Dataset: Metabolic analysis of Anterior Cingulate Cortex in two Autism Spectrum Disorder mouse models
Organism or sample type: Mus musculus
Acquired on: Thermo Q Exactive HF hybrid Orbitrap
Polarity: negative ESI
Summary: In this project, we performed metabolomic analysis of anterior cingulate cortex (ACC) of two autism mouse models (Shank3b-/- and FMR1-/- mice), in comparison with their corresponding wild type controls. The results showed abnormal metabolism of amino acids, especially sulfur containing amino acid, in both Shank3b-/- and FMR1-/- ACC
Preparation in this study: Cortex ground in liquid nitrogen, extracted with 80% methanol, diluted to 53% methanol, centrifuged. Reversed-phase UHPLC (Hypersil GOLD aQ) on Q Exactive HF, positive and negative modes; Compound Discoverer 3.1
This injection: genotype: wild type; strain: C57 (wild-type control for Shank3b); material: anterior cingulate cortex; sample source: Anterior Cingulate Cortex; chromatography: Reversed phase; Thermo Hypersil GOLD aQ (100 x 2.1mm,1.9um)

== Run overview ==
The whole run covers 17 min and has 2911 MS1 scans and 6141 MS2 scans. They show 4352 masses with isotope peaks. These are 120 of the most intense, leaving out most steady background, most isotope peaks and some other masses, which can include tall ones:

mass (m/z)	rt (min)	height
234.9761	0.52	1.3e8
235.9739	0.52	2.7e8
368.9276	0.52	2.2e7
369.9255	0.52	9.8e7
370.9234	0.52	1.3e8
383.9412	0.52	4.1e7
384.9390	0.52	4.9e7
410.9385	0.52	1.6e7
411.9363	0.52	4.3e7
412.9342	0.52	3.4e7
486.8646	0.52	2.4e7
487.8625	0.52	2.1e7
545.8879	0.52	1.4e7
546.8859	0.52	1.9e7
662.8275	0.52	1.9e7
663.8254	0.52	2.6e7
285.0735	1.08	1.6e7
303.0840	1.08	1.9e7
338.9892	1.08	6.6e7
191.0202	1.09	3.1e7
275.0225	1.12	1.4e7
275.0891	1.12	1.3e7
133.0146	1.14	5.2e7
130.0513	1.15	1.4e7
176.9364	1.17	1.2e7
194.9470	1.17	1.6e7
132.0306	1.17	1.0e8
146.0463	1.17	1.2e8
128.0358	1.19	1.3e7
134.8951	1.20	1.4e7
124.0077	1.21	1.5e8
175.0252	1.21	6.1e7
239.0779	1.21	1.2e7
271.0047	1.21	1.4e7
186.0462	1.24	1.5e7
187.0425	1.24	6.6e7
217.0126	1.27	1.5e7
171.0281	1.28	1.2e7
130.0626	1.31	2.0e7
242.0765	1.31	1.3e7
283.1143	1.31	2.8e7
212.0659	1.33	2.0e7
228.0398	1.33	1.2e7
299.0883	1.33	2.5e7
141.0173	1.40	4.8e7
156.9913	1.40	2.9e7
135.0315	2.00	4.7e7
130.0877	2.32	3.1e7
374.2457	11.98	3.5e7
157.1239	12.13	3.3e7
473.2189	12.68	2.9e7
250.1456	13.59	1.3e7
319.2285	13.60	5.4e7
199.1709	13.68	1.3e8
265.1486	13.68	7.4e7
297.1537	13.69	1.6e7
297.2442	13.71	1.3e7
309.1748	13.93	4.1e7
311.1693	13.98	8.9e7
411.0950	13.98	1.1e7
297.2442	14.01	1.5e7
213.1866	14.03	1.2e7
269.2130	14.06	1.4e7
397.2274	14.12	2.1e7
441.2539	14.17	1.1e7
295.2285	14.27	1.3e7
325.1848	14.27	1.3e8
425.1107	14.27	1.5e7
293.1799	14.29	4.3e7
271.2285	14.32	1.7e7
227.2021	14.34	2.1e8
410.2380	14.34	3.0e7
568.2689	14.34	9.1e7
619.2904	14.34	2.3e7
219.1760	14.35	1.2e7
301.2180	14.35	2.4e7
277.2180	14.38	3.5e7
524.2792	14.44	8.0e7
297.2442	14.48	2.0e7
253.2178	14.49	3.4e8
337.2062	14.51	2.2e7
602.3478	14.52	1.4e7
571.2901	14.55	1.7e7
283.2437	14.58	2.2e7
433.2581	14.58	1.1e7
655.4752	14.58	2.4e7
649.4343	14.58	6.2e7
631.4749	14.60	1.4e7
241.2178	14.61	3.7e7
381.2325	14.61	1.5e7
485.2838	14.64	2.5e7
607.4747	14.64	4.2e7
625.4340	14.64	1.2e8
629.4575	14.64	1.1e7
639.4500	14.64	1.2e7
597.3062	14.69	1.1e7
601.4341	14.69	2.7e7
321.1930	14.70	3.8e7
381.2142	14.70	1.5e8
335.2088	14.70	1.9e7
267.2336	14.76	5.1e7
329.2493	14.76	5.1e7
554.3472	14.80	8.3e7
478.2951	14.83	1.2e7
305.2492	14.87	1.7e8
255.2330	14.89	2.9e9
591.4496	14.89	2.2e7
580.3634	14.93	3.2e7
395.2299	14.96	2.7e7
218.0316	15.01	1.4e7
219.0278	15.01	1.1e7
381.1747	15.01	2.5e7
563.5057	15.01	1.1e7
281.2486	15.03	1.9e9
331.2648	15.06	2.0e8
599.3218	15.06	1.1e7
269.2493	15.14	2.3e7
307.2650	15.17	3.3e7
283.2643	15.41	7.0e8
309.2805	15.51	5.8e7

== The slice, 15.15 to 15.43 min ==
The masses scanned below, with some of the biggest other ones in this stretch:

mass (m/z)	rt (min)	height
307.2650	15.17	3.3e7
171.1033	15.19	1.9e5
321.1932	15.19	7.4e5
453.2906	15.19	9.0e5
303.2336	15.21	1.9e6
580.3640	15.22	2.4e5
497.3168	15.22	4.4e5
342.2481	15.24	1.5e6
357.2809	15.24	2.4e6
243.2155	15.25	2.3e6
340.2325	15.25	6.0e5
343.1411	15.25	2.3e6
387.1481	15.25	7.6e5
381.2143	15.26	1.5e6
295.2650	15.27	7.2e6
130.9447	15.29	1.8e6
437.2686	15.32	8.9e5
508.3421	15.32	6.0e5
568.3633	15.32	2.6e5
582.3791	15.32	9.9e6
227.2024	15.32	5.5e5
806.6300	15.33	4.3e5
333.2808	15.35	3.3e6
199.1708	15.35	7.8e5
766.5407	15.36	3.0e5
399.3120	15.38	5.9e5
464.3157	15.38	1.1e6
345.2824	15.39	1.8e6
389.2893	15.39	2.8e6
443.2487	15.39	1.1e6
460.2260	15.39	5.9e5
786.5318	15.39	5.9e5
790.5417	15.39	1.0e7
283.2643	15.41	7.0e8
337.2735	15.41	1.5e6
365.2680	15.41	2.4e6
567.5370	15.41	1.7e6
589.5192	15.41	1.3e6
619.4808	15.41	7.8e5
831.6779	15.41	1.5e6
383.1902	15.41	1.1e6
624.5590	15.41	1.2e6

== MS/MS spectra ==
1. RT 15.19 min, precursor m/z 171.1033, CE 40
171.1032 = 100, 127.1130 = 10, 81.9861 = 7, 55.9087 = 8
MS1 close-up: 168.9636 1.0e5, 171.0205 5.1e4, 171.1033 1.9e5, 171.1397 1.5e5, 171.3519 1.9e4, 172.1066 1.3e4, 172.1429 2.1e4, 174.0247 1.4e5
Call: Losses from the precursor: CO2 to 127.1130. The ion is C9H15O3-. The spectrum may be mixed.

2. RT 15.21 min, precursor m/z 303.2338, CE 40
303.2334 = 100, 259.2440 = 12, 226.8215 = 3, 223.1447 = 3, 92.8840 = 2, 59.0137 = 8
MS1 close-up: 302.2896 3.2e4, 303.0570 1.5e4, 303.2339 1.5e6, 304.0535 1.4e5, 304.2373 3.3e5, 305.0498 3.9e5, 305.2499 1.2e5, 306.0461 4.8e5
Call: Losses from the precursor: CO2 to 259.2440. Fragments: 259.2440 C19H31-, 59.0137 C2H3O2-. Likely formula C20H32O2 ([M-H]-, ion C20H31O2-).

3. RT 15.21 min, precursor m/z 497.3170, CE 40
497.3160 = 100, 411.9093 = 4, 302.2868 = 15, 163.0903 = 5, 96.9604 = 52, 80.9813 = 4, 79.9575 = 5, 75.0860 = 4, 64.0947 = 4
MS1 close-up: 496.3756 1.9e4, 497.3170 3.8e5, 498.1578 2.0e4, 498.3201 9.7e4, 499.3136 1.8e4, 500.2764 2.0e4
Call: Candidate ion formulas, none certain: C24H49O8S-, score 0.10.

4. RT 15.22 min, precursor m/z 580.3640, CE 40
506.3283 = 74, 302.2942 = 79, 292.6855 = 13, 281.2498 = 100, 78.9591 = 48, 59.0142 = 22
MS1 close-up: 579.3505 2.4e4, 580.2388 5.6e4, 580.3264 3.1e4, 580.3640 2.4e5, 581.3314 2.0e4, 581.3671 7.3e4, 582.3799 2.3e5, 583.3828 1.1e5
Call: Tentatively the lipid LPC 18:1 (C26H52NO7P, [M+CH3COO]-).

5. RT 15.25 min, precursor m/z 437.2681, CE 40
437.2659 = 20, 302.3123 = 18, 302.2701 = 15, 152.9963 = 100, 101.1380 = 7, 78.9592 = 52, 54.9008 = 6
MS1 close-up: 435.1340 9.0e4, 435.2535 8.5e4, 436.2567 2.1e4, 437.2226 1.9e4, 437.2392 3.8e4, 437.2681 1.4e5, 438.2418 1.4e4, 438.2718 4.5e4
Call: Assigned ions: 152.9963 C3H6O5P-, 78.9592 O3P-. Tentatively the lipid LPA 18:0 (C21H43O7P, [M-H]-).

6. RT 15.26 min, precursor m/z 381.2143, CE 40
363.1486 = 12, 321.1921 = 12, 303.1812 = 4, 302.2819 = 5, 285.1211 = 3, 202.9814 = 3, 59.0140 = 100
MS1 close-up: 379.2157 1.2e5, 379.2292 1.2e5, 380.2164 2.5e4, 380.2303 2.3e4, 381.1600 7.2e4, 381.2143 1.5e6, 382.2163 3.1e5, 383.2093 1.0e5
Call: Losses from the precursor: C2H4O2 to 321.1921. Tentative composition C17H33O9-. This scan alone may not settle the call.

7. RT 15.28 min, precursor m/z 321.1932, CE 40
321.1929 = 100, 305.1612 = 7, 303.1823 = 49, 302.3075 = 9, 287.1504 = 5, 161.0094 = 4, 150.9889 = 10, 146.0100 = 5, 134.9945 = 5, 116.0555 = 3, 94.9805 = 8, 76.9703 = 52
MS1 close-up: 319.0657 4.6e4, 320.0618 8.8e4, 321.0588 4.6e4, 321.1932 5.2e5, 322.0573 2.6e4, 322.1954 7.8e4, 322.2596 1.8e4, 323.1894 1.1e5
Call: Losses from the precursor: H2O to 303.1823. Tentative composition C15H29O7-. This ion alone may not settle the call.

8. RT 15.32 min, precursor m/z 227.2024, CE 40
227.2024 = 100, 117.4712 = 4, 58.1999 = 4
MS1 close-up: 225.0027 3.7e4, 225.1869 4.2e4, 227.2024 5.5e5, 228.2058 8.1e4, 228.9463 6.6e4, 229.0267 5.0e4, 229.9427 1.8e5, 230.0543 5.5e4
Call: The ion is C14H27O2-. This scan alone may not settle the call.

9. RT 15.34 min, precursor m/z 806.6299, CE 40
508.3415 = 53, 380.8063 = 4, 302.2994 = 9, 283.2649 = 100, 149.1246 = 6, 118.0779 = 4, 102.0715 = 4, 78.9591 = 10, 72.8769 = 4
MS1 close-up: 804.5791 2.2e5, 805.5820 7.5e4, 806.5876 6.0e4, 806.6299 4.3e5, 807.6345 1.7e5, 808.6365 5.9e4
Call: Assigned product ions: 508.3415 C25H51NO7P-, 283.2649 C18H35O2-, 78.9591 O3P-. Tentative composition C44H89NO9P-.

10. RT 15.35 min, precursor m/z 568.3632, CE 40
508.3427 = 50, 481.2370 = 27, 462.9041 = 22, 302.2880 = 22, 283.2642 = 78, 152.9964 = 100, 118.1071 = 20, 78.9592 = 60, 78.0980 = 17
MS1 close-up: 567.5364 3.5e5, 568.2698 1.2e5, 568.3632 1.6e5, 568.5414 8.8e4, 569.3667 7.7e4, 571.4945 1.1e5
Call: Losses from the precursor: C2H4O2 to 508.3427. Likely the lipid LPC 18:0 (C26H54NO7P, [M+HCOO]-). The spectrum may be mixed.

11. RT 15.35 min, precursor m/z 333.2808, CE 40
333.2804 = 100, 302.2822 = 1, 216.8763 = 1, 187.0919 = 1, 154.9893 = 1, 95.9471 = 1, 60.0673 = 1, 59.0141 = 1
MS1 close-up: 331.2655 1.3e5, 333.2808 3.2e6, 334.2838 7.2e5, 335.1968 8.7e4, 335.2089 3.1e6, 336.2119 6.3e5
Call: Tentative composition C22H37O2-. This scan alone may not settle the call.

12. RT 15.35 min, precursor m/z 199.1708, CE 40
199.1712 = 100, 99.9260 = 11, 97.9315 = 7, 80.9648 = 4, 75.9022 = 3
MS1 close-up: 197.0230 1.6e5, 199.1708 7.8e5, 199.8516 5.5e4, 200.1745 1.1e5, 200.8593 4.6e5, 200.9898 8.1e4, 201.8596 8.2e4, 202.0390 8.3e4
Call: The ion is C12H23O2-.

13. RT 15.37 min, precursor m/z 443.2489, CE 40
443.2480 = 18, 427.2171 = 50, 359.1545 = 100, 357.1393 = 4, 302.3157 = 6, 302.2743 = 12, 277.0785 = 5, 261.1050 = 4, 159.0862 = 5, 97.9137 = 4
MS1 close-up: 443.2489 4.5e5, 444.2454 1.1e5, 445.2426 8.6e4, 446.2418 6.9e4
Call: Candidate ion formulas, none certain: C26H36ClN2O2-, score 0.26.

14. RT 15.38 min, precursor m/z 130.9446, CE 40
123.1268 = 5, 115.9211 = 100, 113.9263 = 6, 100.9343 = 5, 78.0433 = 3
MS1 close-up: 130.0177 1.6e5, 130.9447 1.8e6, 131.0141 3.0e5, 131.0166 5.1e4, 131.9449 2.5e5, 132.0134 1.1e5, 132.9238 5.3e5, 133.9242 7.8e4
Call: Likely inorganic or metal-containing ion.

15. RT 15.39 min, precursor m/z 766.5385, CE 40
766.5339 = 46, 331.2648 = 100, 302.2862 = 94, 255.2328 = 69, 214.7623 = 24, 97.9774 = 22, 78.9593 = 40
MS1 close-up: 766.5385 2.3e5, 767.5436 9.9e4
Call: Assigned ions: 331.2648 C22H35O2-, 302.2862 C21H36N-, 255.2328 C16H31O2-, 78.9593 O3P-. Likely formula C43H78NO8P ([M-H]-, ion C43H77NO8P-).

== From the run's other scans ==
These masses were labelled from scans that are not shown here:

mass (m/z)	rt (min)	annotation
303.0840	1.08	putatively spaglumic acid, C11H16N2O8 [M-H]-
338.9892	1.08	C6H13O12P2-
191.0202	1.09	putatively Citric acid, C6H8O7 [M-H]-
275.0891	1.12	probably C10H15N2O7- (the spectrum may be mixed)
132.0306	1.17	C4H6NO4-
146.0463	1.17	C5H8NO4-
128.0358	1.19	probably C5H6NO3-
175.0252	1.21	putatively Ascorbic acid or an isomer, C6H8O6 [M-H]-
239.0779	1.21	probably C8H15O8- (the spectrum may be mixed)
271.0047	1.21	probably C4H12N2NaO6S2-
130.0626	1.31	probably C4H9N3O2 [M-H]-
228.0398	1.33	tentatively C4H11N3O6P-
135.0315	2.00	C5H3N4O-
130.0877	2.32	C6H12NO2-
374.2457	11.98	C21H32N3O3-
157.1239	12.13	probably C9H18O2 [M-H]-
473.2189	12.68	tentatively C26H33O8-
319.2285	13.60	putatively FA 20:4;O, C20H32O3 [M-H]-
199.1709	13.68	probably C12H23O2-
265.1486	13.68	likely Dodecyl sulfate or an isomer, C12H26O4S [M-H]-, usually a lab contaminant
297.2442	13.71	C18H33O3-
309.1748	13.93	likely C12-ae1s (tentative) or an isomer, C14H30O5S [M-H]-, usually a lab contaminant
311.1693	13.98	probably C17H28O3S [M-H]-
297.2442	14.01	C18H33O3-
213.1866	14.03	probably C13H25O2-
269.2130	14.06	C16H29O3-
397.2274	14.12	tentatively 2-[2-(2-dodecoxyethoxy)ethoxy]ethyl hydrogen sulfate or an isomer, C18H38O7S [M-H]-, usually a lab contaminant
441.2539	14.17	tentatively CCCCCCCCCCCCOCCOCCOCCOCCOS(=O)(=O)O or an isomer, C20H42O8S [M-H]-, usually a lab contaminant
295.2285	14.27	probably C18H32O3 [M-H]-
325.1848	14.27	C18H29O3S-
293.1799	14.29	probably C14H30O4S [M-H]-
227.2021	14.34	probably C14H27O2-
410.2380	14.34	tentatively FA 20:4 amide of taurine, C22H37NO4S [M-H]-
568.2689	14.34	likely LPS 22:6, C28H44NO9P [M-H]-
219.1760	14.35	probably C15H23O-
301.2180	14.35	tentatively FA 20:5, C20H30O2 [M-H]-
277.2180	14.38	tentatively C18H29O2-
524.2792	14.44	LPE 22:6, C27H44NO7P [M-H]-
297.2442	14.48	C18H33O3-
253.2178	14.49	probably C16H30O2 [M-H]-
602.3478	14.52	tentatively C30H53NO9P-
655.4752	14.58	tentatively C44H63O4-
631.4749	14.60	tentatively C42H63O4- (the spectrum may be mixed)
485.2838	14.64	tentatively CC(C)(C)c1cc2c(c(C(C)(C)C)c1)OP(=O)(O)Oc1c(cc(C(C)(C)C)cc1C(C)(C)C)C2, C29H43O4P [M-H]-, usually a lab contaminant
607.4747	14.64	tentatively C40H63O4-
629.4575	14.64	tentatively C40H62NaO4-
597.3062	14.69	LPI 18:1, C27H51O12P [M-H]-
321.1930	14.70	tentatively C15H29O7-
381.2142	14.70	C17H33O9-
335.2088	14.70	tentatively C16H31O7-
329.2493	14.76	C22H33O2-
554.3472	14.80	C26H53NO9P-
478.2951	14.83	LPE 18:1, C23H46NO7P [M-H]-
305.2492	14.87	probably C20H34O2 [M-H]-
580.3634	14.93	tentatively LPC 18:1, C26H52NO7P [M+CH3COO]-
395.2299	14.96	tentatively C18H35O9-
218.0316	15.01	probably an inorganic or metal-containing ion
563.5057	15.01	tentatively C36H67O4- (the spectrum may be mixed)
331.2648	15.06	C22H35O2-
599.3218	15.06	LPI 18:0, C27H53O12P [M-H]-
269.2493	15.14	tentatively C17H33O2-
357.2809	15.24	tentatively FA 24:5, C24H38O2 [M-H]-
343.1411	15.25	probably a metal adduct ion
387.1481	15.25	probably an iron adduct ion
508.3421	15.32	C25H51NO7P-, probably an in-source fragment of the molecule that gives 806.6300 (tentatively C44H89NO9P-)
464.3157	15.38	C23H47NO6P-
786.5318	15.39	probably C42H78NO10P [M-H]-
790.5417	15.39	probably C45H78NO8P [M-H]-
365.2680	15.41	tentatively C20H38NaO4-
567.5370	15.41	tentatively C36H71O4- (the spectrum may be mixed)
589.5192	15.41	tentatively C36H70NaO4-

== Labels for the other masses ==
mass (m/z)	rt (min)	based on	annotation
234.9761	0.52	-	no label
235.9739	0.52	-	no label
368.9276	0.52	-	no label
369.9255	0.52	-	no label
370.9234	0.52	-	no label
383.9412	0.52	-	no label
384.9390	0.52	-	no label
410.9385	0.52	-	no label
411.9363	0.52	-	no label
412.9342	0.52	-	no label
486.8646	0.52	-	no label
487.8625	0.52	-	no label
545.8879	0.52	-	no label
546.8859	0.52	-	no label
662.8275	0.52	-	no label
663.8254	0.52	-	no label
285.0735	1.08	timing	probably [M-H-H2O]- of the molecule that gives 303.0840 (putatively spaglumic acid)
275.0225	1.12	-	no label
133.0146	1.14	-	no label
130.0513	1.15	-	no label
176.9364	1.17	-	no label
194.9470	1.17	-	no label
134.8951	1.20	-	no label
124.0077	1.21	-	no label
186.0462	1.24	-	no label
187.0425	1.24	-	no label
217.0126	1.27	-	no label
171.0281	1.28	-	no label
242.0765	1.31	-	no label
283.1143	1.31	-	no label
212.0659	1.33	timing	probably [M-H+CH3COONa]- of the molecule that gives 130.0626 (C4H9N3O2)
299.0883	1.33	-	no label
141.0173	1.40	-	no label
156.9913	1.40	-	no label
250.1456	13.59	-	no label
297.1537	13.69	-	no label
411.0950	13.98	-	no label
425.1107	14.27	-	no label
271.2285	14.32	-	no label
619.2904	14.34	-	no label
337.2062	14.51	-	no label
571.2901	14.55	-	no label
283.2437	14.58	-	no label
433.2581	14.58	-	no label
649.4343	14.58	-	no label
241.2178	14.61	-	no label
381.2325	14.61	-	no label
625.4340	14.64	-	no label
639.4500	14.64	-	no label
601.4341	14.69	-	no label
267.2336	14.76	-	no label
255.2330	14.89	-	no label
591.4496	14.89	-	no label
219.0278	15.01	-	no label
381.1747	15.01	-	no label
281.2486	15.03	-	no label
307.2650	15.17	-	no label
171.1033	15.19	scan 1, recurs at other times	probably C9H15O3- (the spectrum may be mixed) (perhaps background, or a peak's tail)
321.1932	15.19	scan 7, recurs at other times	tentatively C15H29O7- (perhaps background, or a peak's tail)
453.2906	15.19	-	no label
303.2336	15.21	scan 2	probably C20H32O2 [M-H]-
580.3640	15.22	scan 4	tentatively LPC 18:1, C26H52NO7P [M+CH3COO]-
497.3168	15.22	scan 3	no label
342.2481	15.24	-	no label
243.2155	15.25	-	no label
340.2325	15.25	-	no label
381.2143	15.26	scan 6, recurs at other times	tentatively C17H33O9- (perhaps background, or a peak's tail)
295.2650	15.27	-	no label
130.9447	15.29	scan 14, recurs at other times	probably an inorganic or metal-containing ion (perhaps background, or a peak's tail)
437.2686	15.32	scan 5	tentatively LPA 18:0, C21H43O7P [M-H]-
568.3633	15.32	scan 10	likely LPC 18:0, C26H54NO7P [M+HCOO]- (the spectrum may be mixed)
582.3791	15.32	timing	probably [M+CH3COO]- of the molecule that gives 568.3633 (likely LPC 18:0)
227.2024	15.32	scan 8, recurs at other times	probably C14H27O2- (perhaps background, or a peak's tail)
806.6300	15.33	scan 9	tentatively C44H89NO9P-
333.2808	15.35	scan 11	tentatively C22H37O2-
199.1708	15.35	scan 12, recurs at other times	probably C12H23O2- (perhaps background, or a peak's tail)
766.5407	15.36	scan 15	probably C43H78NO8P [M-H]-
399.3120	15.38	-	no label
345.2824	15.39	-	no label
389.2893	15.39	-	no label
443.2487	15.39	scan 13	no label
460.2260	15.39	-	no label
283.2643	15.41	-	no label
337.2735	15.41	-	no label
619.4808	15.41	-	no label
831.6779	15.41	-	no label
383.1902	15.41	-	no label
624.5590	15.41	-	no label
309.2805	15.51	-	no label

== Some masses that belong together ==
- At 1.08 min, 2 masses probably come from one molecule, putatively spaglumic acid (C11H16N2O8): 303.0840 [M-H]- and 285.0735 [M-H-H2O]-.
- At 1.31 min, 2 masses probably come from one molecule, C4H9N3O2: 130.0626 [M-H]- and 212.0659 [M-H+CH3COONa]-.
- At 15.32 min, 2 masses probably come from one molecule, likely LPC 18:0 (C26H54NO7P): 568.3633 [M+HCOO]- and 582.3791 [M+CH3COO]-.